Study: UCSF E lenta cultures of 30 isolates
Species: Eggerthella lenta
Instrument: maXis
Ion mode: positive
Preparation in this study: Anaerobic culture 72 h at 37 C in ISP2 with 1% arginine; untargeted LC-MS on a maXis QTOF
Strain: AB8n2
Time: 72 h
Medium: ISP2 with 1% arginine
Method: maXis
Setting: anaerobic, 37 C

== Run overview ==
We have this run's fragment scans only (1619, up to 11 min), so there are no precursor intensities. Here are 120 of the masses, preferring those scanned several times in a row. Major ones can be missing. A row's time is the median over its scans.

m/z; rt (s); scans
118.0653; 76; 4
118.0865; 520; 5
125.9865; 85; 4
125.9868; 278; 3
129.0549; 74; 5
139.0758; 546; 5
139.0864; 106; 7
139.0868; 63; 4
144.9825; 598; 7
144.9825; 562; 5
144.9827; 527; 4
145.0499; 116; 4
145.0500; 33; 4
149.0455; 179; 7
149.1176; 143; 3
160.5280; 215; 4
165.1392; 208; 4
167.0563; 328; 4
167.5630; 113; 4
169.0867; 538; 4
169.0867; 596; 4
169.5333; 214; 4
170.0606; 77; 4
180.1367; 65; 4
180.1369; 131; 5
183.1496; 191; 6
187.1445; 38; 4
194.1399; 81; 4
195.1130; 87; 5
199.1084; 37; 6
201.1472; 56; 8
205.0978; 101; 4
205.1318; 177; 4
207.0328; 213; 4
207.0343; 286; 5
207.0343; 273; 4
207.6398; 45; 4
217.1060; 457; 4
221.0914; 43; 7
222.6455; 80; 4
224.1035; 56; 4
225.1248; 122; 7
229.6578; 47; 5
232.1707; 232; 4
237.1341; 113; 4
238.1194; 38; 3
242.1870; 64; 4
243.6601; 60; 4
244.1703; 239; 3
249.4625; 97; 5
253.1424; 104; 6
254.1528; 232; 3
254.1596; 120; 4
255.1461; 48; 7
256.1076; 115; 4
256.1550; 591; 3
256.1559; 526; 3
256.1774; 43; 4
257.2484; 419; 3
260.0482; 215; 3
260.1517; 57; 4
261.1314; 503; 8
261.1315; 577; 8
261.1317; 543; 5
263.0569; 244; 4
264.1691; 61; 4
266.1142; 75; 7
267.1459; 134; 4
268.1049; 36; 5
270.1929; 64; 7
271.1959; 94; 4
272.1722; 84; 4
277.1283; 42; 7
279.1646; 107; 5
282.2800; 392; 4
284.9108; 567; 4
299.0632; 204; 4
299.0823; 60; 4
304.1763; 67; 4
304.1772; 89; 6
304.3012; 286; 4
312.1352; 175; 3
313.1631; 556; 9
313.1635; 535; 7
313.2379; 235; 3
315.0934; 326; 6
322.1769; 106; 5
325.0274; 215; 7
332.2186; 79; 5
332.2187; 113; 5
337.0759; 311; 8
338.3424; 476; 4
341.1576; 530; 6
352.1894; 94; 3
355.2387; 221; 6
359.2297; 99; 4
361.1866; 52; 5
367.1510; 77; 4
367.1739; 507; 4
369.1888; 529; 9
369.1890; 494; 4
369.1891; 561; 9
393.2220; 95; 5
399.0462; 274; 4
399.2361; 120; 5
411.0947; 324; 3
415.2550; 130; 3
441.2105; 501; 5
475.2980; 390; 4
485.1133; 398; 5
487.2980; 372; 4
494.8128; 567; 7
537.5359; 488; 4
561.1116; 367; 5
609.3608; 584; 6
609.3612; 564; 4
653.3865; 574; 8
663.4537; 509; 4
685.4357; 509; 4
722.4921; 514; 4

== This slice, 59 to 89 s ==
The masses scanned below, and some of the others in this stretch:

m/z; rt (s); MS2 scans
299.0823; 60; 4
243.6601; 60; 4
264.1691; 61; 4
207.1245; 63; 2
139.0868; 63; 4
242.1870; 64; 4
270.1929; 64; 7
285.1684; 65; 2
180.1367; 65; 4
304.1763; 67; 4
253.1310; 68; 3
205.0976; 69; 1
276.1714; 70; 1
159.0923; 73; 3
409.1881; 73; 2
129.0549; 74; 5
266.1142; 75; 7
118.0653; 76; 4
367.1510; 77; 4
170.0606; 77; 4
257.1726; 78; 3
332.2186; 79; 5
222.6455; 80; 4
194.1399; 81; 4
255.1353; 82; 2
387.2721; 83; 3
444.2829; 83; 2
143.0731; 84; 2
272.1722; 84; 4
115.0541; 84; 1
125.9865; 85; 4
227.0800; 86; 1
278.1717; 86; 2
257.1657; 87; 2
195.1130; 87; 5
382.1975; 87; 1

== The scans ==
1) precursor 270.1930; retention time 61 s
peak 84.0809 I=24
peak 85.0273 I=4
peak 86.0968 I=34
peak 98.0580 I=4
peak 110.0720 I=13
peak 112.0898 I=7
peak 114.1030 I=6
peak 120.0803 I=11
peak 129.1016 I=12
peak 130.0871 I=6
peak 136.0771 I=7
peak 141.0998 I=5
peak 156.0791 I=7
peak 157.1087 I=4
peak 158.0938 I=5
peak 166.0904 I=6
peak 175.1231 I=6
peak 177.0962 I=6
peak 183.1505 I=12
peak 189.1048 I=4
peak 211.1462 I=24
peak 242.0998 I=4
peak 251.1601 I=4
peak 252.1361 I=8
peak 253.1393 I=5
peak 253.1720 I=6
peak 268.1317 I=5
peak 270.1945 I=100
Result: Likely formula C12H23N5O2 ([M+H]+, ion C12H24N5O2+). This scan alone may not settle the call.
Assigned peaks: 270.1945 = precursor; 183.1505 = C10H19N2O+ (loss of C2H5N3O); 175.1231 = C11H15N2+; 157.1087 = C6H13N4O+ (loss of C6H11NO); 130.0871 = C6H12NO2+ (loss of C6H12N4); 129.1016 = C6H13N2O+ (loss of C6H11N3O); 120.0803 = C8H10N+ (loss of C4H14N4O2); 114.1030 = C5H12N3+ (loss of C7H12N2O2); 110.0720 = C5H8N3+ (loss of C7H16N2O2); 86.0968 = C5H12N+ (loss of C7H12N4O2); 84.0809 = C5H10N+ (loss of C7H14N4O2)
Chance of each structure for C12H23N5O2 [M+H]+: 0.15 cyclo(L-Leu-Arg), CC(C)CC1NC(=O)C(CCCNC(=N)N)NC1=O; 0.05 CCC(C)C1NC(=O)C(CCCNC(=N)N)NC1=O (in silico); 0.80 other

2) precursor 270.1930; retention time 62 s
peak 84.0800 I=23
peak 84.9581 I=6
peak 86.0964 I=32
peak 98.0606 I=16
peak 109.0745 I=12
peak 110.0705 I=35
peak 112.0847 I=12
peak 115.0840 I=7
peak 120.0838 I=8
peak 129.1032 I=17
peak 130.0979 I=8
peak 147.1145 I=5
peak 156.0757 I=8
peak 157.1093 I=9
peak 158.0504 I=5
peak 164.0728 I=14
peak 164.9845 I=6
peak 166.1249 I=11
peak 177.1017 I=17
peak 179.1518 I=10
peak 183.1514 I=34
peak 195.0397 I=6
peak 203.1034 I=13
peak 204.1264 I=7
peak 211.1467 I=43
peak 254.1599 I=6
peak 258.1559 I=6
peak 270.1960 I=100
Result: Low-mass fragments fit 129.1032 C6H13N2O+, 86.0964 C5H12N+, 84.0800 C5H10N+. No formula scored well. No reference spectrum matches.

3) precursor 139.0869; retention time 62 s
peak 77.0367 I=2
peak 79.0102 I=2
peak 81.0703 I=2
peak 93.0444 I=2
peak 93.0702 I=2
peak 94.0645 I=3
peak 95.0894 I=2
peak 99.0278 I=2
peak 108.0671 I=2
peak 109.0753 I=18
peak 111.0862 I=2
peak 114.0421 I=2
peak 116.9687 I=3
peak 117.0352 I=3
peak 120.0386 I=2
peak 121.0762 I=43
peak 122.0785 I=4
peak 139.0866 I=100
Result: Likely formula C7H10N2O ([M+H]+, ion C7H11N2O+). This scan alone may not settle the call.
Assigned peaks: 139.0866 = precursor; 121.0762 = C7H9N2+ (loss of H2O); 109.0753 = C6H9N2+ (loss of CH2O); 94.0645 = C6H8N+ (loss of CH3NO); 93.0444 = C5H5N2+ (loss of C2H6O); 81.0703 = C6H9+ (loss of CH2N2O)
Chance of each structure for C7H10N2O [M+H]+: 0.27 2-(3-methylpyrazin-2-yl)ethanol, Cc1nccnc1CCO; 0.19 2-(6-methylpyrazin-2-yl)ethanol, Cc1cncc(CCO)n1; 0.04 2-(5-methylpyrazin-2-yl)ethanol, Cc1cnc(CCO)cn1; 0.03 3-(2-methyl-1H-imidazol-5-yl)prop-2-en-1-ol, Cc1ncc(C=CCO)[nH]1; 0.47 other

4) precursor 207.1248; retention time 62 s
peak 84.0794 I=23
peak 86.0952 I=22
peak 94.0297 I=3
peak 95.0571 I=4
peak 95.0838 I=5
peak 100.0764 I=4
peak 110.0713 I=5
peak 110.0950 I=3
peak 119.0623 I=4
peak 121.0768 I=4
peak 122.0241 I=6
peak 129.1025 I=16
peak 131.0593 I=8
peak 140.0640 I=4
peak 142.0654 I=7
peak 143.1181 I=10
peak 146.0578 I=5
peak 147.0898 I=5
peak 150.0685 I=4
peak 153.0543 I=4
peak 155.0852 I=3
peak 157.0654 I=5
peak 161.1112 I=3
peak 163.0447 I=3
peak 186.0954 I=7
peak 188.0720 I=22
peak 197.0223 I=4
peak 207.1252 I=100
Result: Low-mass fragments fit 100.0764 C5H10NO+, 94.0297 C5H4NO+. No formula scored well. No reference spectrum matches.

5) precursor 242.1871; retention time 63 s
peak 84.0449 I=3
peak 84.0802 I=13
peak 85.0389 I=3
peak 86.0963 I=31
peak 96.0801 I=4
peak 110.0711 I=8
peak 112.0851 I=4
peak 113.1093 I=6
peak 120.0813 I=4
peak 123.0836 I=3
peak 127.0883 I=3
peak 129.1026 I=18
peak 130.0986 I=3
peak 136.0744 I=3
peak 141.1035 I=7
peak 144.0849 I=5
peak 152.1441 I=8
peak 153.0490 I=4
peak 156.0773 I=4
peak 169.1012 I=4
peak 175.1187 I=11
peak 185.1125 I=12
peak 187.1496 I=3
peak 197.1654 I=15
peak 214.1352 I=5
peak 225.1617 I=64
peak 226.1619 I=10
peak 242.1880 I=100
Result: Likely formula C12H23N3O2 ([M+H]+, ion C12H24N3O2+).
Assigned peaks: 242.1880 = precursor; 197.1654 = C11H21N2O+ (loss of CH3NO); 156.0773 = C6H10N3O2+ (loss of C6H14); 152.1441 = C10H18N+ (loss of C2H6N2O2); 141.1035 = C7H13N2O+ (loss of C5H11NO); 130.0986 = C5H12N3O+ (loss of C7H12O); 129.1026 = C6H13N2O+ (loss of C6H11NO); 120.0813 = C8H10N+; 110.0711 = C5H8N3+ (loss of C7H16O2); 96.0801 = C6H10N+ (loss of C6H14N2O2); 86.0963 = C5H12N+ (loss of C7H12N2O2); 85.0389 = C3H5N2O+ (loss of C9H19NO); 84.0802 = C5H10N+ (loss of C7H14N2O2); 84.0449 = C4H6NO+ (loss of C8H18N2O)
Chance of each structure for C12H23N3O2 [M+H]+: 0.10 3-(4-aminobutyl)-6-(2-methylpropyl)piperazine-2,5-dione, CC(C)CC1NC(=O)C(CCCCN)NC1=O; 0.03 3-(4-aminobutyl)-6-[(2S)-butan-2-yl]piperazine-2,5-dione, CCC(C)C1NC(=O)C(CCCCN)NC1=O (in silico); 0.87 other

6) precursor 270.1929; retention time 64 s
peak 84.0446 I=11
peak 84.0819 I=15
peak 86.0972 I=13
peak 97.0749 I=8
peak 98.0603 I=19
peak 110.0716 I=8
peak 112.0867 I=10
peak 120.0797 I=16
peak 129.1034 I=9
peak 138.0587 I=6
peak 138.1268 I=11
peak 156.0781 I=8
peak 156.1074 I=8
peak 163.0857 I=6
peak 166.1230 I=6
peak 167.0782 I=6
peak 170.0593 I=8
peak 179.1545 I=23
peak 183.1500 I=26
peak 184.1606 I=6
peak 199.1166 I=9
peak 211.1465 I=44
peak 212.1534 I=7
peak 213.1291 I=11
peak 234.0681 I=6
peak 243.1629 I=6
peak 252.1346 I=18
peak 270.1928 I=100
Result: Composition C12H24N5O2+; not identified further. This scan alone may not settle the call.

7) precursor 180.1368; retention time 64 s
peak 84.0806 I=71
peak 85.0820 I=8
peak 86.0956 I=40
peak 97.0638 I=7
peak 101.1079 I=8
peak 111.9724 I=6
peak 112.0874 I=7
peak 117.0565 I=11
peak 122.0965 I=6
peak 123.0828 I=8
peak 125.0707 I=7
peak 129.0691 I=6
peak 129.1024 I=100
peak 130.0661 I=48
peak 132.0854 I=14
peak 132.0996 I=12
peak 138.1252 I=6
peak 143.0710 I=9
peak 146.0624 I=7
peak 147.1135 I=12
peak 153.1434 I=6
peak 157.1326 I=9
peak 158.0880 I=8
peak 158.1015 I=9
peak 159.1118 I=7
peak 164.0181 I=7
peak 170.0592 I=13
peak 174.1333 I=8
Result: Low-mass fragments fit 122.0965 C8H12N+, 101.1079 C5H13N2+, 86.0956 C5H12N+, 84.0806 C5H10N+. No formula scored well. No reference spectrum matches.

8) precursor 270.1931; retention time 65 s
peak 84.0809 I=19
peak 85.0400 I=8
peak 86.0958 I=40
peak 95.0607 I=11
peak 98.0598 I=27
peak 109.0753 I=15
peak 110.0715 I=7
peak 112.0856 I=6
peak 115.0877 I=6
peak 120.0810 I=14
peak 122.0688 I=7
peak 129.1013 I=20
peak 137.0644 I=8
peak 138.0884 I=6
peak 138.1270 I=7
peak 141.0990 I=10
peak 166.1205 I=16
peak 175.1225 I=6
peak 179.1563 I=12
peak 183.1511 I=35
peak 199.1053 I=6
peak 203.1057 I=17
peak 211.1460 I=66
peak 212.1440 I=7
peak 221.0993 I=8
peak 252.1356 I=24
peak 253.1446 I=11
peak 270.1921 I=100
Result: Composition C12H24N5O2+; not identified further. This scan alone may not settle the call.

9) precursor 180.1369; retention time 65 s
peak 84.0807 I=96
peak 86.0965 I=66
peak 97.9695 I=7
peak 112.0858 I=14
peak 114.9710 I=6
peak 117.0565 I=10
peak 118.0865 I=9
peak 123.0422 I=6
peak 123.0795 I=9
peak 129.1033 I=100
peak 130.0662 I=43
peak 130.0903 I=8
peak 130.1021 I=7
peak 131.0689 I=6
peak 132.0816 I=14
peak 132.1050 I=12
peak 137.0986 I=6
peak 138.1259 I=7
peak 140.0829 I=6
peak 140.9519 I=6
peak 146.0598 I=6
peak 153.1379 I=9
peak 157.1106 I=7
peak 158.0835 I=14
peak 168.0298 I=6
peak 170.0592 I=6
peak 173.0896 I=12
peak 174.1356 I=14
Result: Low-mass fragments fit 86.0965 C5H12N+, 84.0807 C5H10N+. No formula scored well. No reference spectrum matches.

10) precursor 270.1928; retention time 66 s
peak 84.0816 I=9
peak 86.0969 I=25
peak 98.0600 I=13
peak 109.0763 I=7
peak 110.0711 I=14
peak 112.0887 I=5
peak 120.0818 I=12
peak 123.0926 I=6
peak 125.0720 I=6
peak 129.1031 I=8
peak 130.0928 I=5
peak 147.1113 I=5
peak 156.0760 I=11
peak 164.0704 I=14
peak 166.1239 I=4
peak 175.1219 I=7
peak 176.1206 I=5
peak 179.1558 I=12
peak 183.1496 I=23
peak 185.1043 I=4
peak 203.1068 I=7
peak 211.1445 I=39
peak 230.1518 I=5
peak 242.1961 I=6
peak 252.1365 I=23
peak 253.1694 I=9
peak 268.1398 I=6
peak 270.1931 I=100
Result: Best ion formula, uncertain: C12H24N5O2+.
Assigned peaks: 270.1931 = precursor; 211.1445 = C11H19N2O2+ (loss of CH5N3); 185.1043 = C7H13N4O2+ (loss of C5H11N); 183.1496 = C10H19N2O+ (loss of C2H5N3O); 179.1558 = C11H19N2+ (loss of CH5N3O2); 166.1239 = C10H16NO+ (loss of C2H8N4O); 129.1031 = C6H13N2O+ (loss of C6H11N3O); 125.0720 = C6H9N2O+ (loss of C6H15N3O); 123.0926 = C7H11N2+ (loss of C5H13N3O2); 120.0818 = C8H10N+ (loss of C4H14N4O2); 110.0711 = C5H8N3+ (loss of C7H16N2O2); 109.0763 = C6H9N2+ (loss of C6H15N3O2); 98.0600 = C5H8NO+ (loss of C7H16N4O); 86.0969 = C5H12N+ (loss of C7H12N4O2); 84.0816 = C5H10N+ (loss of C7H14N4O2)
Chance of each structure for C12H23N5O2 [M+H]+: 0.24 cyclo(L-Leu-Arg), CC(C)CC1NC(=O)C(CCCNC(=N)N)NC1=O; 0.05 CCC(C)C1NC(=O)C(CCCNC(=N)N)NC1=O (in silico); 0.71 other

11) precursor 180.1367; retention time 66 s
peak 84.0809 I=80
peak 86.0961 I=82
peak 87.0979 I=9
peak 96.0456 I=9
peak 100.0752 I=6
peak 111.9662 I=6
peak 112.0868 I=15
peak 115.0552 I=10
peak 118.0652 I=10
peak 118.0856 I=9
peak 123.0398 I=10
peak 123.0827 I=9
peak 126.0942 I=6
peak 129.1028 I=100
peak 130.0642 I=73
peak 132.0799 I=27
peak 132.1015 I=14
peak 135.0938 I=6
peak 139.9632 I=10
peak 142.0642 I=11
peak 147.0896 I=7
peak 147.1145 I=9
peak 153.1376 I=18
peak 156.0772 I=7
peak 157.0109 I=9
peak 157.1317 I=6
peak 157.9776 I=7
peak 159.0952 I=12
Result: Low-mass fragments fit 112.0868 C5H10N3+, 86.0961 C5H12N+, 84.0809 C5H10N+. No formula scored well. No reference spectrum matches.

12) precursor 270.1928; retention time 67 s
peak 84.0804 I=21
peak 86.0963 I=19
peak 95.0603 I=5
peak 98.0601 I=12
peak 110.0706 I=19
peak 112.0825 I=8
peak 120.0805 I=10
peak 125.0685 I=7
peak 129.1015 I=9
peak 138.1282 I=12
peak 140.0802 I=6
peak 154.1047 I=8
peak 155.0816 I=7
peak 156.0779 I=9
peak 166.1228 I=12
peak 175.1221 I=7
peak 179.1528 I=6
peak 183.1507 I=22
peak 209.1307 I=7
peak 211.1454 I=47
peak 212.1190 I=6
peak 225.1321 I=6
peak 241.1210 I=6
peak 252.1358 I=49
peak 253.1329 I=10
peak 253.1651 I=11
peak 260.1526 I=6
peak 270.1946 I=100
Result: Best ion formula, uncertain: C12H24N5O2+.
Assigned peaks: 270.1946 = precursor; 253.1651 = C12H21N4O2+ (loss of NH3); 211.1454 = C11H19N2O2+ (loss of CH5N3); 166.1228 = C10H16NO+ (loss of C2H8N4O); 156.0779 = C6H10N3O2+ (loss of C6H14N2); 155.0816 = C7H11N2O2+ (loss of C5H13N3); 138.1282 = C9H16N+ (loss of C3H8N4O2); 120.0805 = C8H10N+ (loss of C4H14N4O2); 110.0706 = C5H8N3+ (loss of C7H16N2O2); 98.0601 = C5H8NO+ (loss of C7H16N4O); 95.0603 = C5H7N2+ (loss of C7H17N3O2); 86.0963 = C5H12N+ (loss of C7H12N4O2); 84.0804 = C5H10N+ (loss of C7H14N4O2)
Chance of each structure for C12H23N5O2 [M+H]+: 0.24 cyclo(L-Leu-Arg), CC(C)CC1NC(=O)C(CCCNC(=N)N)NC1=O; 0.05 CCC(C)C1NC(=O)C(CCCNC(=N)N)NC1=O (in silico); 0.71 other

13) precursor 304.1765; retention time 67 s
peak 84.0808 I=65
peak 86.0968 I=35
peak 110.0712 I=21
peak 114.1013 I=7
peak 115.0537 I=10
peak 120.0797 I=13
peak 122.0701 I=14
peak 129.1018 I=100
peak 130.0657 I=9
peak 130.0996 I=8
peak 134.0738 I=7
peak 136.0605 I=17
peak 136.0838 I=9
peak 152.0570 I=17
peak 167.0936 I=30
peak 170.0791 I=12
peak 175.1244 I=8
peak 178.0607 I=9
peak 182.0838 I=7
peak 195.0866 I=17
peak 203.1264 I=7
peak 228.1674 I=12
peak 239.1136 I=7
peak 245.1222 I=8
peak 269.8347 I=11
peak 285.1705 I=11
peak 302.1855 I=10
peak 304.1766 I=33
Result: Best ion formula, uncertain: C15H22N5O2+. This scan alone may not settle the call.
Assigned peaks: 304.1766 = precursor; 178.0607 = C8H8N3O2+ (loss of C7H14N2); 175.1244 = C11H15N2+ (loss of C4H7N3O2); 170.0791 = C6H10N4O2+•; 167.0936 = C7H11N4O+ (loss of C8H11NO); 152.0570 = C5H6N5O+ (loss of C10H16O); 130.0657 = C9H8N+ (loss of C6H14N4O2); 129.1018 = C6H13N2O+ (loss of C9H9N3O); 115.0537 = C9H7+ (loss of C6H15N5O2); 110.0712 = C5H8N3+ (loss of C10H14N2O2); 86.0968 = C5H12N+; 84.0808 = C5H10N+
Chance of each structure for C15H21N5O2 [M+H]+: 0.47 N=C(N)NCCCC1NC(=O)C(Cc2ccccc2)NC1=O; 0.53 other

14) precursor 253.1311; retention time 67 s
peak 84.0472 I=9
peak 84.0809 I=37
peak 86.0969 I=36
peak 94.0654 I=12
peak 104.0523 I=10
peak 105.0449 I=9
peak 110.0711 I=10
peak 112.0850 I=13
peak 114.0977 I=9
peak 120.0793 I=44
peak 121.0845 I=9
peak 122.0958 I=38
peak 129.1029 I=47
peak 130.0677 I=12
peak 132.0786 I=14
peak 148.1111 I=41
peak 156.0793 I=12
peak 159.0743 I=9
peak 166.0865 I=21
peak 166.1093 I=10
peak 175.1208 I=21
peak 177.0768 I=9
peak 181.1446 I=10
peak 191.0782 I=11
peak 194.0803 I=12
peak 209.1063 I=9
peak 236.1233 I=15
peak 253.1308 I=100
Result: Best ion formula, uncertain: C11H17N4O3+. This scan alone may not settle the call.
Assigned peaks: 253.1308 = precursor; 181.1446 = C9H17N4+ (loss of C2O3); 177.0768 = C8H9N4O+ (loss of C3H8O2); 166.0865 = C9H12NO2+ (loss of C2H5N3O); 129.1029 = C6H13N2O+ (loss of C5H4N2O2); 122.0958 = C8H12N+ (loss of C3H5N3O3); 110.0711 = C5H8N3+ (loss of C6H9NO3); 105.0449 = C6H5N2+ (loss of C5H12N2O3); 94.0654 = C6H8N+ (loss of C5H9N3O3); 86.0969 = C5H12N+ (loss of C6H5N3O3); 84.0809 = C5H10N+ (loss of C6H7N3O3)

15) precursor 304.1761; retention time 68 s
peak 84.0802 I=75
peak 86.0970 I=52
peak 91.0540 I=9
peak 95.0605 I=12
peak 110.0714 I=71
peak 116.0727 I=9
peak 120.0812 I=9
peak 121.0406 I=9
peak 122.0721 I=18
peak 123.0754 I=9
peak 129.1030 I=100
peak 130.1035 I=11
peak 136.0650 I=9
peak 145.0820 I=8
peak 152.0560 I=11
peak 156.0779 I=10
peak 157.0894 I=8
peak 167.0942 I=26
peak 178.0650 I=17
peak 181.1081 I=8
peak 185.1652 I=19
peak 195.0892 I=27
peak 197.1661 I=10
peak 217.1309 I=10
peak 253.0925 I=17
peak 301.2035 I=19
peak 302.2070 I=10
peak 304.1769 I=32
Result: [M+H]+ of C15H21N5O2; a weak lead is N=C(N)NCCCC1NC(=O)C(Cc2ccccc2)NC1=O or something close to it. This scan alone may not settle the call.
Assigned peaks: 304.1769 = precursor; 195.0892 = C8H11N4O2+ (loss of C7H11N); 181.1081 = C8H13N4O+ (loss of C7H9NO); 178.0650 = C13H8N+; 167.0942 = C9H13NO2+•; 156.0779 = C6H10N3O2+ (loss of C9H12N2); 152.0560 = C5H6N5O+ (loss of C10H16O); 129.1030 = C6H13N2O+ (loss of C9H9N3O); 122.0721 = C6H8N3+ (loss of C9H14N2O2); 121.0406 = C6H5N2O+ (loss of C9H17N3O); 120.0812 = C8H10N+ (loss of C7H12N4O2); 110.0714 = C5H8N3+ (loss of C10H14N2O2); 95.0605 = C5H7N2+; 91.0540 = C7H7+; 86.0970 = C5H12N+; 84.0802 = C5H10N+

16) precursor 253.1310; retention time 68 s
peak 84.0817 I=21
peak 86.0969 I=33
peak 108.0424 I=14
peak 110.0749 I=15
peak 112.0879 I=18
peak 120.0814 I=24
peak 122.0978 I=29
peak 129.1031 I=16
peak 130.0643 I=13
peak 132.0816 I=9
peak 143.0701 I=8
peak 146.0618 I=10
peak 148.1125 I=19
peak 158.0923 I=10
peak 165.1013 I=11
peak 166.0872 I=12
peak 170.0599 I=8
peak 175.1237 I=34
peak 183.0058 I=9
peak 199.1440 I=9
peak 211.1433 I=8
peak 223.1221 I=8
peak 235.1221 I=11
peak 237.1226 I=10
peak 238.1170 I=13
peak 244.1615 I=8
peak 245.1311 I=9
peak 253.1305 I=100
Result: Best ion formula, uncertain: C11H17N4O3+. This scan alone may not settle the call.

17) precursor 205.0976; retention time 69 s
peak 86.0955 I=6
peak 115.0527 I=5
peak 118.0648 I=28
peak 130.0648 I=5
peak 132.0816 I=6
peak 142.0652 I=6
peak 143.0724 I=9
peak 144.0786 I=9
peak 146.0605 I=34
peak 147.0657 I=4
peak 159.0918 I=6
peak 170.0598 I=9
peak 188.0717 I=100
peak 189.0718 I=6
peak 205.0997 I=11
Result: Composition C11H13N2O2+; not identified further. Class: Indoles and derivatives.
Assigned peaks: 205.0997 = precursor; 188.0717 = C11H10NO2+ (loss of NH3); 170.0598 = C11H8NO+ (loss of H2O + NH3); 159.0918 = C10H11N2+ (loss of CH2O2); 146.0605 = C9H8NO+ (loss of C2H5NO); 142.0652 = C10H8N+ (loss of CH5NO2); 132.0816 = C9H10N+ (loss of C2H3NO2); 130.0648 = C9H8N+ (loss of C2H5NO2); 118.0648 = C8H8N+ (loss of C3H5NO2)

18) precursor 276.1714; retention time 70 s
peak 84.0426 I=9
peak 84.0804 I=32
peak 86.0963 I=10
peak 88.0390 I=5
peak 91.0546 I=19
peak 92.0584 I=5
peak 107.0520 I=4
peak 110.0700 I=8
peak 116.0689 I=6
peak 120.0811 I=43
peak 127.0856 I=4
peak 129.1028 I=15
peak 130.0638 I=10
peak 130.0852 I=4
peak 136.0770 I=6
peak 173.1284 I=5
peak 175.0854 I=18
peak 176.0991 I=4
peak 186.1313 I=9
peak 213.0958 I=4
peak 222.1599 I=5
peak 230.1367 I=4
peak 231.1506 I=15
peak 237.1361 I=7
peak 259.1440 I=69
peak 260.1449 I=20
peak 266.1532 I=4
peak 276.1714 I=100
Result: Composition C15H22N3O2+; not identified further. Class: Carboxylic acids and derivatives.
Assigned peaks: 276.1714 = precursor; 259.1440 = C15H19N2O2+ (loss of NH3); 231.1506 = C14H19N2O+ (loss of CH3NO); 222.1599 = C12H20N3O+ (loss of C3H2O); 173.1284 = C8H17N2O2+ (loss of C7H5N); 136.0770 = C8H10NO+ (loss of C7H12N2O); 129.1028 = C6H13N2O+ (loss of C9H9NO); 120.0811 = C8H10N+ (loss of C7H12N2O2); 91.0546 = C7H7+ (loss of C8H15N3O2); 88.0390 = C3H6NO2+ (loss of C12H16N2); 86.0963 = C5H12N+ (loss of C10H10N2O2); 84.0804 = C5H10N+ (loss of C10H12N2O2)
Chance of each structure for C15H21N3O2 [M+H]+: 0.41 3-(4-aminobutyl)-6-benzylpiperazine-2,5-dione, NCCCCC1NC(=O)C(Cc2ccccc2)NC1=O; 0.59 other

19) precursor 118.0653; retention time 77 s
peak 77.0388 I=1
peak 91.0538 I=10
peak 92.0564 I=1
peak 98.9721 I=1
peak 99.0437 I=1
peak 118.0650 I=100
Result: Composition C8H8N+; not identified further.
Assigned peaks: 118.0650 = precursor; 91.0538 = C7H7+ (loss of HCN); 77.0388 = C6H5+ (loss of C2H3N)

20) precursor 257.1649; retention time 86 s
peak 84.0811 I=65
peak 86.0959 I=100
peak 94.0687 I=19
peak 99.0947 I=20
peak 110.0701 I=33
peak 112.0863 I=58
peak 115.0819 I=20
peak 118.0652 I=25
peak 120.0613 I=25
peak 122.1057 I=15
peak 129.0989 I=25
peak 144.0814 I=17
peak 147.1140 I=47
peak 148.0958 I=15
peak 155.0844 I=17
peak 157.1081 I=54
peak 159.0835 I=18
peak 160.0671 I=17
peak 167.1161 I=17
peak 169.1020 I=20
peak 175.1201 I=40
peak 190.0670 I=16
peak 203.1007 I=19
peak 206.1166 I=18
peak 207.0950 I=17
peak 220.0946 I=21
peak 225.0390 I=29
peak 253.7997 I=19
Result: Low-mass fragments fit 169.1020 C13H13+, 144.0814 C10H10N+, 118.0652 C8H8N+, 86.0959 C5H12N+, 84.0811 C5H10N+. No formula scored well. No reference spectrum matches.

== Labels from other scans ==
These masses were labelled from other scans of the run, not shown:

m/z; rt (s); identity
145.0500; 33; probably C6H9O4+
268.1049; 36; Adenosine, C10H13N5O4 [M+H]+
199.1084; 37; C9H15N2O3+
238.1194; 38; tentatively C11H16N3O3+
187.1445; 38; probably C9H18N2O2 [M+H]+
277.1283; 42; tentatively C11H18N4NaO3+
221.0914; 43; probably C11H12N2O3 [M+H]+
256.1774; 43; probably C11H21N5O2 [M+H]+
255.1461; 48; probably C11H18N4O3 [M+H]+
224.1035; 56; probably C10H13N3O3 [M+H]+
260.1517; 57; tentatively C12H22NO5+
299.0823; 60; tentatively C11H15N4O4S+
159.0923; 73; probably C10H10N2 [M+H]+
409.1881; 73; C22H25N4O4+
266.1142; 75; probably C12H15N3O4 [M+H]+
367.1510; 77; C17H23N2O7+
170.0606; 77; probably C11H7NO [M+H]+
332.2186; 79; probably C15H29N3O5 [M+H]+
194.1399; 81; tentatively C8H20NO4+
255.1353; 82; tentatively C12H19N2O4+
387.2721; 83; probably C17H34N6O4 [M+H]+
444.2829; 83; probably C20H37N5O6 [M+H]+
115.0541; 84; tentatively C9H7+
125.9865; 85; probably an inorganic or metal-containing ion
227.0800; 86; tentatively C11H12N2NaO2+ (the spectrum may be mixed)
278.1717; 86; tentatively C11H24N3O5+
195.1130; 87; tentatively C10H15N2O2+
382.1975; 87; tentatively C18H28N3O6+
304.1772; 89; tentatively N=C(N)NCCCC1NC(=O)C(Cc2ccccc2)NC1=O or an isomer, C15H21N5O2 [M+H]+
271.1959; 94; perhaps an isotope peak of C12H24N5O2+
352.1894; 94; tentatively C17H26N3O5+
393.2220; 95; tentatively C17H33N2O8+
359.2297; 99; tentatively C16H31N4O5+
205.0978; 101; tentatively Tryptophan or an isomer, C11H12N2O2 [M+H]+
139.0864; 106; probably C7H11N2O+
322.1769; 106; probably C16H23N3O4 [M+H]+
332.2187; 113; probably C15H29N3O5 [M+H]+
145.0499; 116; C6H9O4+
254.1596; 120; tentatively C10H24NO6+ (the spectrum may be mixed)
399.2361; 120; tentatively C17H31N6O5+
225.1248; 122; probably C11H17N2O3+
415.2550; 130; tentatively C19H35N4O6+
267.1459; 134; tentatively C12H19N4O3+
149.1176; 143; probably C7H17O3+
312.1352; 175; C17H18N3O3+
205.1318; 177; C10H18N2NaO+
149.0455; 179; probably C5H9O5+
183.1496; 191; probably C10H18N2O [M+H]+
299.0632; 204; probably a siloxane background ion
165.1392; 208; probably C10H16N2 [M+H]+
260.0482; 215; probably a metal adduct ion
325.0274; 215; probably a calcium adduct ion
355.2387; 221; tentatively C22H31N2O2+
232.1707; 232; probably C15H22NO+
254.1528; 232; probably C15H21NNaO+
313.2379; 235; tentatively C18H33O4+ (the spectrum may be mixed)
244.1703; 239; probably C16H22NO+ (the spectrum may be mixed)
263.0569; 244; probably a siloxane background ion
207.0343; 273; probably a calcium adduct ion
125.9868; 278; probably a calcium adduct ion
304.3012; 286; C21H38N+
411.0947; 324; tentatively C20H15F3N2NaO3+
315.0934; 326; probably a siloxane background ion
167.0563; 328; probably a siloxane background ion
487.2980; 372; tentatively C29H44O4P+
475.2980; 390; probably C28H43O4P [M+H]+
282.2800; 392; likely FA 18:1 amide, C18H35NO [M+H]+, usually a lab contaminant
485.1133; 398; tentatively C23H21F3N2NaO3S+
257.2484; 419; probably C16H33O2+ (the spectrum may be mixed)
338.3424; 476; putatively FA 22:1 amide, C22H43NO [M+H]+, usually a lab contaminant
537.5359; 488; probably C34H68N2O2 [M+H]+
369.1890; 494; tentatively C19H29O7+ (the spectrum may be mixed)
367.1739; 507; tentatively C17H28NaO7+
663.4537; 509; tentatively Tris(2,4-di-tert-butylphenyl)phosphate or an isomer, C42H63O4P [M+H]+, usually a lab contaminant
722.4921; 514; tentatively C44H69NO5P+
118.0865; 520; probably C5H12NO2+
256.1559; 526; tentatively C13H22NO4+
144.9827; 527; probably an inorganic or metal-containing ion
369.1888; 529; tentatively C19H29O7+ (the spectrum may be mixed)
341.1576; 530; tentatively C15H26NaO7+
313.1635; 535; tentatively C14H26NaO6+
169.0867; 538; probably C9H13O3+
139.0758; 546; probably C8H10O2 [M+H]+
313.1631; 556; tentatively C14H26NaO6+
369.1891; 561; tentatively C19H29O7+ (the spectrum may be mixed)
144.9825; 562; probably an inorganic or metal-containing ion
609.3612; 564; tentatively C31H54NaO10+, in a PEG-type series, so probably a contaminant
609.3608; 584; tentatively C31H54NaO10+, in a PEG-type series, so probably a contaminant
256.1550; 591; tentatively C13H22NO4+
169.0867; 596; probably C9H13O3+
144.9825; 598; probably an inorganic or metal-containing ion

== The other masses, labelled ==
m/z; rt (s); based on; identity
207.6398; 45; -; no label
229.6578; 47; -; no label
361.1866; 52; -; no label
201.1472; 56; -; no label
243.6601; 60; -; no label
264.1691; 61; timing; probably [M+Na]+ of the molecule that gives 242.1870 (C12H23N3O2)
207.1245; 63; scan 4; no label
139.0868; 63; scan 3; probably C7H10N2O [M+H]+
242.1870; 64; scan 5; probably C12H23N3O2 [M+H]+
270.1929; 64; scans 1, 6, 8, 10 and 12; probably C12H23N5O2 [M+H]+
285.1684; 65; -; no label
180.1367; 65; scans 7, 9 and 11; no label
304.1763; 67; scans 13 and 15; tentatively N=C(N)NCCCC1NC(=O)C(Cc2ccccc2)NC1=O or an isomer, C15H21N5O2 [M+H]+
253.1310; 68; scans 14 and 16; tentatively C11H17N4O3+
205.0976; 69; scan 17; C11H13N2O2+
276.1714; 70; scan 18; C15H22N3O2+
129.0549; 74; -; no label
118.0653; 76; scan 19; C8H8N+
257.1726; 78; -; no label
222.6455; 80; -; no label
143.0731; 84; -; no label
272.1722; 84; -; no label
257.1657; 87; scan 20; no label
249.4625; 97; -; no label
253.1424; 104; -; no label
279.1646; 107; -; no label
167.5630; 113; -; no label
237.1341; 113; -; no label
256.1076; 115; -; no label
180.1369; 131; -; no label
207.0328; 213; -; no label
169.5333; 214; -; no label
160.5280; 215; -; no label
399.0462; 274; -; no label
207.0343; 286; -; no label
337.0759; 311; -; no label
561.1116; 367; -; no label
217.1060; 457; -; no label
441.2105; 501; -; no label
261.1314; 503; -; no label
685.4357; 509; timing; probably [M+Na]+ of the molecule that gives 663.4537 (tentatively Tris(2,4-di-tert-butylphenyl)phosphate or an isomer), usually a lab contaminant
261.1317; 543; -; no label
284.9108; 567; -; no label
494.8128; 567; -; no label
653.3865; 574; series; probably an ethoxylated polymer, in a series with steps of C2H4O
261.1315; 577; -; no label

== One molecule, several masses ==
- At 64 s, 2 masses probably come from one molecule, C12H23N3O2: 242.1870 [M+H]+ and 264.1691 [M+Na]+.
- At 509 s, 2 masses probably come from one molecule, tentatively Tris(2,4-di-tert-butylphenyl)phosphate or an isomer (C42H63O4P), usually a lab contaminant: 663.4537 [M+H]+ and 685.4357 [M+Na]+.